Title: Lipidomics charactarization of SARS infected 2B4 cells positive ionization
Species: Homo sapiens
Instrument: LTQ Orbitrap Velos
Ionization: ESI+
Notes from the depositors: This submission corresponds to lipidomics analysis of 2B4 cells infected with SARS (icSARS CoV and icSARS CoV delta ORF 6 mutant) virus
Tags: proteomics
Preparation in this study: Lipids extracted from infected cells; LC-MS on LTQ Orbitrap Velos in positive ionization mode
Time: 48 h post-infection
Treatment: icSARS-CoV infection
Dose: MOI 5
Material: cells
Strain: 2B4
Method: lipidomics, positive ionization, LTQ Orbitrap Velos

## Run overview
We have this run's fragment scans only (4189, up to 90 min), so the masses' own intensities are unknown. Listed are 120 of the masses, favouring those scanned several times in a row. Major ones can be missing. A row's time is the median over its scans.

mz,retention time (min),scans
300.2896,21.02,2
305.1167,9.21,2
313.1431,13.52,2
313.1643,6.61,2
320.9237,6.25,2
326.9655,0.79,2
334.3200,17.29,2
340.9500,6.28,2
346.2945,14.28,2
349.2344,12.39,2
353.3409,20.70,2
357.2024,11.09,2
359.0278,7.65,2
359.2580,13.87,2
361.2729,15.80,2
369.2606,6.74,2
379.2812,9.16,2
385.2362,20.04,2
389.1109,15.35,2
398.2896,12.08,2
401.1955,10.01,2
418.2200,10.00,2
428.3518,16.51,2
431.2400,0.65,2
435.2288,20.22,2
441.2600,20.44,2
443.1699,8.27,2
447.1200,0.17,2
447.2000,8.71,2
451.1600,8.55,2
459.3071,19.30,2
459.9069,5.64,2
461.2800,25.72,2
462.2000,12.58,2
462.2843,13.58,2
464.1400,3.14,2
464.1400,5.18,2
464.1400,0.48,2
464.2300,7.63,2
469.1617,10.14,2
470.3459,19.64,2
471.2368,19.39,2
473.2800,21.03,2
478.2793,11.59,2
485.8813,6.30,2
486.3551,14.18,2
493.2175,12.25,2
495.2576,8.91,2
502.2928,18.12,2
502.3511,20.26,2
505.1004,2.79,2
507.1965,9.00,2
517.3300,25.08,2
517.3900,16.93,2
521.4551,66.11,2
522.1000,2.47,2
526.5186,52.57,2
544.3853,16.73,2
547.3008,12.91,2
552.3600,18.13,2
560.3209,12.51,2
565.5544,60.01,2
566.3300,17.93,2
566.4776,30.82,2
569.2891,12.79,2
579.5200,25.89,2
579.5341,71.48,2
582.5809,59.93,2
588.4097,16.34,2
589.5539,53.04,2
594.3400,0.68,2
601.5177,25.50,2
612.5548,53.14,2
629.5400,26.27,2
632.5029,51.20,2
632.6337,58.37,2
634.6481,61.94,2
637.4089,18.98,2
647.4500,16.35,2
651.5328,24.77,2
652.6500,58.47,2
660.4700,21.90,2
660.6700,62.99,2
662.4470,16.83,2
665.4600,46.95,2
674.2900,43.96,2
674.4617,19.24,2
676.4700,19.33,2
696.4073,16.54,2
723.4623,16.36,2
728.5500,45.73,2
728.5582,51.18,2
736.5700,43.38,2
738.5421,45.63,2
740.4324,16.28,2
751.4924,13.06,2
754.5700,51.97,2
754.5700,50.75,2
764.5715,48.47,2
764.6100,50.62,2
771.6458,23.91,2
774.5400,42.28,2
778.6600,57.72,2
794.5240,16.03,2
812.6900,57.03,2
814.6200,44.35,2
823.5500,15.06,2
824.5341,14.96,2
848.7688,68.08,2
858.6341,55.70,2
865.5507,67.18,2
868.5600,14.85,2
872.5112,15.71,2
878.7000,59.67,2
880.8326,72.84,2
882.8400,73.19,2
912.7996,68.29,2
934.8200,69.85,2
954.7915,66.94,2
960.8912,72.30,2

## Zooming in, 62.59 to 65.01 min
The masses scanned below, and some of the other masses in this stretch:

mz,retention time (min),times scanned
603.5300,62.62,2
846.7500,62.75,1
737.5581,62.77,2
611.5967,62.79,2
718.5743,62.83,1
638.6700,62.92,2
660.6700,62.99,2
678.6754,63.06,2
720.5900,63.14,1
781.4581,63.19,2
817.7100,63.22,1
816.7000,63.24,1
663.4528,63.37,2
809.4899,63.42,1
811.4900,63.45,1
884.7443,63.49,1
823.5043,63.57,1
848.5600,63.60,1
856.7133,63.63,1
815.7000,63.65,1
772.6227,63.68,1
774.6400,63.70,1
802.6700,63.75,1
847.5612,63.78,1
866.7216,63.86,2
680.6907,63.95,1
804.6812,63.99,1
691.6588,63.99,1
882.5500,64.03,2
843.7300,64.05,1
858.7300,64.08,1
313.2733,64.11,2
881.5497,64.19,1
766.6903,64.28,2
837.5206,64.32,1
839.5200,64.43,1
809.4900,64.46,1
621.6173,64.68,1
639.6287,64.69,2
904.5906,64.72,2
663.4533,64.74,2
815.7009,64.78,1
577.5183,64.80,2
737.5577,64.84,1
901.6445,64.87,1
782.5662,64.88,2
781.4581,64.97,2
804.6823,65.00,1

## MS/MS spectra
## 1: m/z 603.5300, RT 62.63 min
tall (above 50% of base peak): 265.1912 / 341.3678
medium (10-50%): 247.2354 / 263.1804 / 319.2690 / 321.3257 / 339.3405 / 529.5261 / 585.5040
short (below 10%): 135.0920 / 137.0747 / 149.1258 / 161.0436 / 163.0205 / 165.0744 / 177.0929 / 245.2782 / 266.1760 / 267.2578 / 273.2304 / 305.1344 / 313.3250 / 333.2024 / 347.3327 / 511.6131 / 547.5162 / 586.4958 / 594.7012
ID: Ion formula C39H71O4+; adduct and structure open. A better scan would help confirm this. Some main peaks are unassigned, so the spectrum may be mixed.

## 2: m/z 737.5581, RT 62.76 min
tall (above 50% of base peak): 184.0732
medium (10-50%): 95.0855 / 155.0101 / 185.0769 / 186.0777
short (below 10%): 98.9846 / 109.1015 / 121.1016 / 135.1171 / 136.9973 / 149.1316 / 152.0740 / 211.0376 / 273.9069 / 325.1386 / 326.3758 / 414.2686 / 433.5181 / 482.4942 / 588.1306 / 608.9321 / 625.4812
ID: Probably SM 37:5;O2, C42H77N2O6P, as [M+H]+.
Peak assignments: 482.4942 C31H64NO2+ | 211.0376 C6H12O6P+ | 186.0777 C11H10N2O+• | 184.0732 C5H15NO4P+ | 155.0101 C3H8O5P+ | 149.1316 C11H17+ | 135.1171 C10H15+ | 121.1016 C9H13+ | 109.1015 C8H13+ | 98.9846 H4O4P+ | 95.0855 C7H11+

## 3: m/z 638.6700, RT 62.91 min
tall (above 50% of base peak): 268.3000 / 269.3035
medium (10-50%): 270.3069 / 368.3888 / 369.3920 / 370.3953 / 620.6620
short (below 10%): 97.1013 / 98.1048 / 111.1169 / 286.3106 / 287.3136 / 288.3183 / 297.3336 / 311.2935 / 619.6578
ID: Likely inorganic or metal-containing ion. A better scan would help confirm this.

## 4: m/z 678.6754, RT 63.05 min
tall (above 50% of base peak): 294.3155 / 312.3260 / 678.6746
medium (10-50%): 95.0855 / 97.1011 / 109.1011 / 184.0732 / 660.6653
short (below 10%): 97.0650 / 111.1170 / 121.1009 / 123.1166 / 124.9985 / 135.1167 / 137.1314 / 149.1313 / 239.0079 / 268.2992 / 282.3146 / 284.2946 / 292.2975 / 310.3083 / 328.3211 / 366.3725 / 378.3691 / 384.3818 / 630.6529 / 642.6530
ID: Precursor loses H2O to 660.6653. Small ions: 123.1166 C9H15+, 111.1170 C8H15+, 109.1011 C8H13+, 97.1011 C7H13+, 95.0855 C7H11+.

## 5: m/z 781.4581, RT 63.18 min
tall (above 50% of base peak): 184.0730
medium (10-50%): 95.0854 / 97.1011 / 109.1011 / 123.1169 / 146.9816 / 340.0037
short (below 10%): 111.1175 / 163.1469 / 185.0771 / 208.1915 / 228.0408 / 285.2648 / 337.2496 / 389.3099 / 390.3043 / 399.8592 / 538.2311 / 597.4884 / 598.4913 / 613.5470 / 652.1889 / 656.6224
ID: Small ions: 123.1169 C9H15+, 111.1175 C8H15+, 109.1011 C8H13+, 97.1011 C7H13+, 95.0854 C7H11+.

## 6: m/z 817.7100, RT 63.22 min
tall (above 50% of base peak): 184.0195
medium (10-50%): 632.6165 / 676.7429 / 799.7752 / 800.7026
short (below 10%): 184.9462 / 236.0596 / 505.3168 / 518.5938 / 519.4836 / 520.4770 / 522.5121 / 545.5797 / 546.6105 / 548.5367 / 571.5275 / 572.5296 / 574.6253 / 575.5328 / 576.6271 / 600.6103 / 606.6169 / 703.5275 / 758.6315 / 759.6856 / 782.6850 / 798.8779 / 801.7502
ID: Ion formula C47H98N2O6P+; adduct and structure open. A better scan would help confirm this.

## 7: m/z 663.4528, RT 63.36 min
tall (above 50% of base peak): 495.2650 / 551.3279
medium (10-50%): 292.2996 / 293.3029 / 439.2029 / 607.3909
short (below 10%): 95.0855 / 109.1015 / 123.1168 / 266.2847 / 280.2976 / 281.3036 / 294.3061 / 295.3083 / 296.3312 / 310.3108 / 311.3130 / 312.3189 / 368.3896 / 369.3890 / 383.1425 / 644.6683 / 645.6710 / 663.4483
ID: Likely Tris(2,4-di-tert-butylphenyl)phosphate, CC(C)(C)c1ccc(OP(=O)(Oc2ccc(C(C)(C)C)cc2C(C)(C)C)Oc2ccc(C(C)(C)C)cc2C(C)(C)C)c(C(C)(C)C)c1 or a close isomer (C42H63O4P, [M+H]+).
Peak assignments: 663.4483 C42H64O4P+ precursor | 607.3909 C38H56O4P+ (loss of C4H8) | 551.3279 C34H48O4P+ | 495.2650 C30H40O4P+ | 439.2029 C26H32O4P+
Candidates for C42H63O4P [M+H]+, with the chance of each: Tris(2,4-di-tert-butylphenyl)phosphate, CC(C)(C)c1ccc(OP(=O)(Oc2ccc(C(C)(C)C)cc2C(C)(C)C)Oc2ccc(C(C)(C)C)cc2C(C)(C)C)c(C(C)(C)C)c1 (37%) | tris(3,5-ditert-butylphenyl) phosphate, CC(C)(C)c1cc(OP(=O)(Oc2cc(C(C)(C)C)cc(C(C)(C)C)c2)Oc2cc(C(C)(C)C)cc(C(C)(C)C)c2)cc(C(C)(C)C)c1 (6%) | tris(2,5-ditert-butylphenyl) phosphate, CC(C)(C)c1ccc(C(C)(C)C)c(OP(=O)(Oc2cc(C(C)(C)C)ccc2C(C)(C)C)Oc2cc(C(C)(C)C)ccc2C(C)(C)C)c1 (4%) | something else (53%)

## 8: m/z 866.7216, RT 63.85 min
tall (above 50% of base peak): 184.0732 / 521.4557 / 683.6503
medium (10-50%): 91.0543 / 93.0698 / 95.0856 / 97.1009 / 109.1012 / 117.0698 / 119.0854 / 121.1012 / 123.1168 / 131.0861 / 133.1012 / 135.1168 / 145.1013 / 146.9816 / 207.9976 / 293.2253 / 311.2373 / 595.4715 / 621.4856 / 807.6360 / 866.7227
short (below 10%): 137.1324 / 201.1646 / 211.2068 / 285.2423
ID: Precursor ion composition C55H96NO6+; no structure assigned.
Peak assignments: 866.7227 C55H96NO6+ precursor | 683.6503 C50H83+ | 621.4856 C41H65O4+ | 595.4715 C39H63O4+ | 521.4557 C33H61O4+ | 311.2373 C22H31O+ | 293.2253 C22H29+ | 285.2423 C17H33O3+ | 201.1646 C15H21+ | 145.1013 C11H13+ | 137.1324 C10H17+ | 135.1168 C10H15+ | 133.1012 C10H13+ | 131.0861 C10H11+ | 123.1168 C9H15+ | 121.1012 C9H13+ | 119.0854 C9H11+ | 117.0698 C9H9+ | 109.1012 C8H13+ | 97.1009 C7H13+ | 95.0856 C7H11+ | 93.0698 C7H9+ | 91.0543 C7H7+

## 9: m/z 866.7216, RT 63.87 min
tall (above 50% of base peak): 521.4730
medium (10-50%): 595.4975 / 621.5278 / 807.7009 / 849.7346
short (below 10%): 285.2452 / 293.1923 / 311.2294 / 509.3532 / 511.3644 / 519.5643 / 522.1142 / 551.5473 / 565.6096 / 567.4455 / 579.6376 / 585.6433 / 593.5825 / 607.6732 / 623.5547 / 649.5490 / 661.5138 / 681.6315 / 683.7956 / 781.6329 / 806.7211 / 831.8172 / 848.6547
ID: Ion formula probably C55H96NO6+.
Peak assignments: 595.4975 C39H65NO3+• | 521.4730 C37H61O+

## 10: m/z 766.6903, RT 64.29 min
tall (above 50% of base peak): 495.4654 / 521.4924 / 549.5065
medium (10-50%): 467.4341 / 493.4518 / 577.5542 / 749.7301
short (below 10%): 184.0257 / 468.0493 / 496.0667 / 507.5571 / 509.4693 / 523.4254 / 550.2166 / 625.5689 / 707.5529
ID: Ion formula probably C47H92NO6+. A better scan would help confirm this.
Peak assignments: 577.5542 C38H73O3+ | 521.4924 C34H65O3+

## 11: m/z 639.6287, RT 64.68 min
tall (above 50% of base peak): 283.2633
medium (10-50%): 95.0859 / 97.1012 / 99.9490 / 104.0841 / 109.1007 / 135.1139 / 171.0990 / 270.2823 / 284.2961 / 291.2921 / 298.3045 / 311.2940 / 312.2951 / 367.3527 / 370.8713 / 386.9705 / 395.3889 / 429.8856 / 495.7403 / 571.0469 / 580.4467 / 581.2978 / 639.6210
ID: Ion formula probably C41H83O4+. A better scan would help confirm this.

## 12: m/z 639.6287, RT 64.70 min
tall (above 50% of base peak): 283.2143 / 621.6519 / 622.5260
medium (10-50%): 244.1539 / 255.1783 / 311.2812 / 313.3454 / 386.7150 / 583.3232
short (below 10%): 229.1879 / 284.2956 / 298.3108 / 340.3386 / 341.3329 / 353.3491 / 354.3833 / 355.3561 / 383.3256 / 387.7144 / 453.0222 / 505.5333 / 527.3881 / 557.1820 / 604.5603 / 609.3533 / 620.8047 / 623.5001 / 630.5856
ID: Ion formula probably C41H83O4+. A better scan would help confirm this. Some main peaks are unassigned, so the spectrum may be mixed.

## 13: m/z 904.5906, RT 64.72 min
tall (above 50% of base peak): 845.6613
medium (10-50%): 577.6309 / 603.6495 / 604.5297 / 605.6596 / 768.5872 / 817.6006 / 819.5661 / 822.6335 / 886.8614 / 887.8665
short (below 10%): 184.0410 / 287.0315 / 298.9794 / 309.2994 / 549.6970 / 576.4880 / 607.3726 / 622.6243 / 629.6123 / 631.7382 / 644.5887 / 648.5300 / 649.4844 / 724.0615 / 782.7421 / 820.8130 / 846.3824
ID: Ion formula probably C47H87NO13P+.

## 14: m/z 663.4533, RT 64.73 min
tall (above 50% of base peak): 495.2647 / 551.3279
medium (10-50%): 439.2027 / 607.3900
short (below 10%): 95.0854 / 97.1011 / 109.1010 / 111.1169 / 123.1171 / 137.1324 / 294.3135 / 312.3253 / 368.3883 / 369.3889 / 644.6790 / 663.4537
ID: Likely Tris(2,4-di-tert-butylphenyl)phosphate, CC(C)(C)c1ccc(OP(=O)(Oc2ccc(C(C)(C)C)cc2C(C)(C)C)Oc2ccc(C(C)(C)C)cc2C(C)(C)C)c(C(C)(C)C)c1 or a close isomer (C42H63O4P, [M+H]+). Class: Organic phosphoric acids and derivatives.
Peak assignments: 663.4537 C42H64O4P+ precursor | 607.3900 C38H56O4P+ (loss of C4H8) | 551.3279 C34H48O4P+ | 495.2647 C30H40O4P+ | 439.2027 C26H32O4P+ | 109.1010 C8H13+ | 97.1011 C7H13+ | 95.0854 C7H11+
Candidates for C42H63O4P [M+H]+, with the chance of each: Tris(2,4-di-tert-butylphenyl)phosphate, CC(C)(C)c1ccc(OP(=O)(Oc2ccc(C(C)(C)C)cc2C(C)(C)C)Oc2ccc(C(C)(C)C)cc2C(C)(C)C)c(C(C)(C)C)c1 (43%) | tris(3,5-ditert-butylphenyl) phosphate, CC(C)(C)c1cc(OP(=O)(Oc2cc(C(C)(C)C)cc(C(C)(C)C)c2)Oc2cc(C(C)(C)C)cc(C(C)(C)C)c2)cc(C(C)(C)C)c1 (4%) | something else (53%)

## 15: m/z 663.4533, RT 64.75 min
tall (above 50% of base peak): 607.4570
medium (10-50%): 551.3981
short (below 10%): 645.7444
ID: Ion formula C42H64O4P+; adduct and structure open. A better scan would help confirm this. Some main peaks are unassigned, so the spectrum may be mixed.

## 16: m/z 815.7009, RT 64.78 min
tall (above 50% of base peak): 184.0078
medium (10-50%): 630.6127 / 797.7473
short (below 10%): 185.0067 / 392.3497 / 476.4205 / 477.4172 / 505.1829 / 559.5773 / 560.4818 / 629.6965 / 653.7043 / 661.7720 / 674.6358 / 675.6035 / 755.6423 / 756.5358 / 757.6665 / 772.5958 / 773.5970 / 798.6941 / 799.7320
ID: Ion formula probably C47H96N2O6P+. A better scan would help confirm this.

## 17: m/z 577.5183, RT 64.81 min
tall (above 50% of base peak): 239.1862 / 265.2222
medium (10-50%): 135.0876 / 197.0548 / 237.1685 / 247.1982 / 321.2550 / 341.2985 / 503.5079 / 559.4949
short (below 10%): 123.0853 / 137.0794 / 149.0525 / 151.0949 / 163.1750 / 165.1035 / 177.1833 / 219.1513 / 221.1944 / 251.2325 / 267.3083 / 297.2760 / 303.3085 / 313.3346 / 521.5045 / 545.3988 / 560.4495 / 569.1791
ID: Ion formula probably C37H69O4+. A better scan would help confirm this. Some main peaks are unassigned, so the spectrum may be mixed.

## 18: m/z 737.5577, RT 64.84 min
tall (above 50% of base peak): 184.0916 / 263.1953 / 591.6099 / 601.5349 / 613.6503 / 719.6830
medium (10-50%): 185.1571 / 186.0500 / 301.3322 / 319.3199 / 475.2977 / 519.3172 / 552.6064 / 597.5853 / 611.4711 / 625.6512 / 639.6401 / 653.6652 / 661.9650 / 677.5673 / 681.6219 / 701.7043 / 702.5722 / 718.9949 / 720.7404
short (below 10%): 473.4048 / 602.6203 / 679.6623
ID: Ion formula probably C42H78N2O6P+. A better scan would help confirm this.

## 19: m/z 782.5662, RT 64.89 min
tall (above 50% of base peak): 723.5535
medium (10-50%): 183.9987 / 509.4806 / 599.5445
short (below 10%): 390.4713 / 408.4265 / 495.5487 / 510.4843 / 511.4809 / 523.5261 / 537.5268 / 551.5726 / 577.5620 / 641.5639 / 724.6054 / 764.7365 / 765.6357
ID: A weak lead: PC 34:1, C42H82NO8P, [M+Na]+.
Peak assignments: 523.5261 C38H67+ | 183.9987 CH8NNaO6P+

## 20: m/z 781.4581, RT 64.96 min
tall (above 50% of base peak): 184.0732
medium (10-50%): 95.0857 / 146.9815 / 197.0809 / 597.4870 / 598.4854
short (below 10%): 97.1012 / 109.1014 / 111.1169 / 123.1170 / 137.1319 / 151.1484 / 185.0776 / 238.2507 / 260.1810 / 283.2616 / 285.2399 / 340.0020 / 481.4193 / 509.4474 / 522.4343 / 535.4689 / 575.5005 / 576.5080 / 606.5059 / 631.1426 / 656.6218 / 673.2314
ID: Small ions: 123.1170 C9H15+, 111.1169 C8H15+, 109.1014 C8H13+, 97.1012 C7H13+, 95.0857 C7H11+.

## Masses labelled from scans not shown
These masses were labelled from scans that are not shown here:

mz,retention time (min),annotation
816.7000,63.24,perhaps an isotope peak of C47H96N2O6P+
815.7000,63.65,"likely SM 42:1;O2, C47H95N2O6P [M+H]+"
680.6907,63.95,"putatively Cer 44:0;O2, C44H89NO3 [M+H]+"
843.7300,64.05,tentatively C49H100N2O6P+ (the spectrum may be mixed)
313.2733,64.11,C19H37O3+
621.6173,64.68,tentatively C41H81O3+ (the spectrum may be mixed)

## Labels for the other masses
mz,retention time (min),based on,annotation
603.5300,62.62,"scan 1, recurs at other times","probably C39H71O4+ (the spectrum may be mixed) (perhaps background, or a peak's tail)"
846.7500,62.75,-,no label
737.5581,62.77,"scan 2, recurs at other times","likely SM 37:5;O2, C42H77N2O6P [M+H]+ (perhaps background, or a peak's tail)"
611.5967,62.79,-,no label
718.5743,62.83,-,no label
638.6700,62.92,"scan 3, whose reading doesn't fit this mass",no label
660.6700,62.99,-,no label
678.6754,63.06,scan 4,no label
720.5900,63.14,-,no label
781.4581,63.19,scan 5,no label
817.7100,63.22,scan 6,probably C47H98N2O6P+
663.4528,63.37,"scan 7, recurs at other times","likely Tris(2,4-di-tert-butylphenyl)phosphate or an isomer, C42H63O4P [M+H]+, usually a lab contaminant (perhaps background, or a peak's tail)"
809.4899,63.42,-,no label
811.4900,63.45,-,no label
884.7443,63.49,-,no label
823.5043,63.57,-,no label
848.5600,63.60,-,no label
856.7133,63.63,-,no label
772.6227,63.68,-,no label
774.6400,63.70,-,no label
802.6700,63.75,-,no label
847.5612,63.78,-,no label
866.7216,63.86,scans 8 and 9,C55H96NO6+
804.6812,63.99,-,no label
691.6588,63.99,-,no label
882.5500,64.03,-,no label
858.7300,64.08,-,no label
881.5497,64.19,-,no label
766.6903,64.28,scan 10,tentatively C47H92NO6+
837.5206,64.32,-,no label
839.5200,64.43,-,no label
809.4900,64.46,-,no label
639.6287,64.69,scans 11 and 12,tentatively C41H83O4+
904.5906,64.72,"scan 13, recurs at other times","tentatively C47H87NO13P+ (perhaps background, or a peak's tail)"
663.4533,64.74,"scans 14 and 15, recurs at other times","likely Tris(2,4-di-tert-butylphenyl)phosphate or an isomer, C42H63O4P [M+H]+, usually a lab contaminant (perhaps background, or a peak's tail)"
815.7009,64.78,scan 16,tentatively C47H96N2O6P+
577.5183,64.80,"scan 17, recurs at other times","tentatively C37H69O4+ (the spectrum may be mixed) (perhaps background, or a peak's tail)"
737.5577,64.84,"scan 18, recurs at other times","tentatively C42H78N2O6P+ (perhaps background, or a peak's tail)"
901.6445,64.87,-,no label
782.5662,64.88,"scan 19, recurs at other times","tentatively PC 34:1, C42H82NO8P [M+Na]+ (perhaps background, or a peak's tail)"
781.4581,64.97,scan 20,no label
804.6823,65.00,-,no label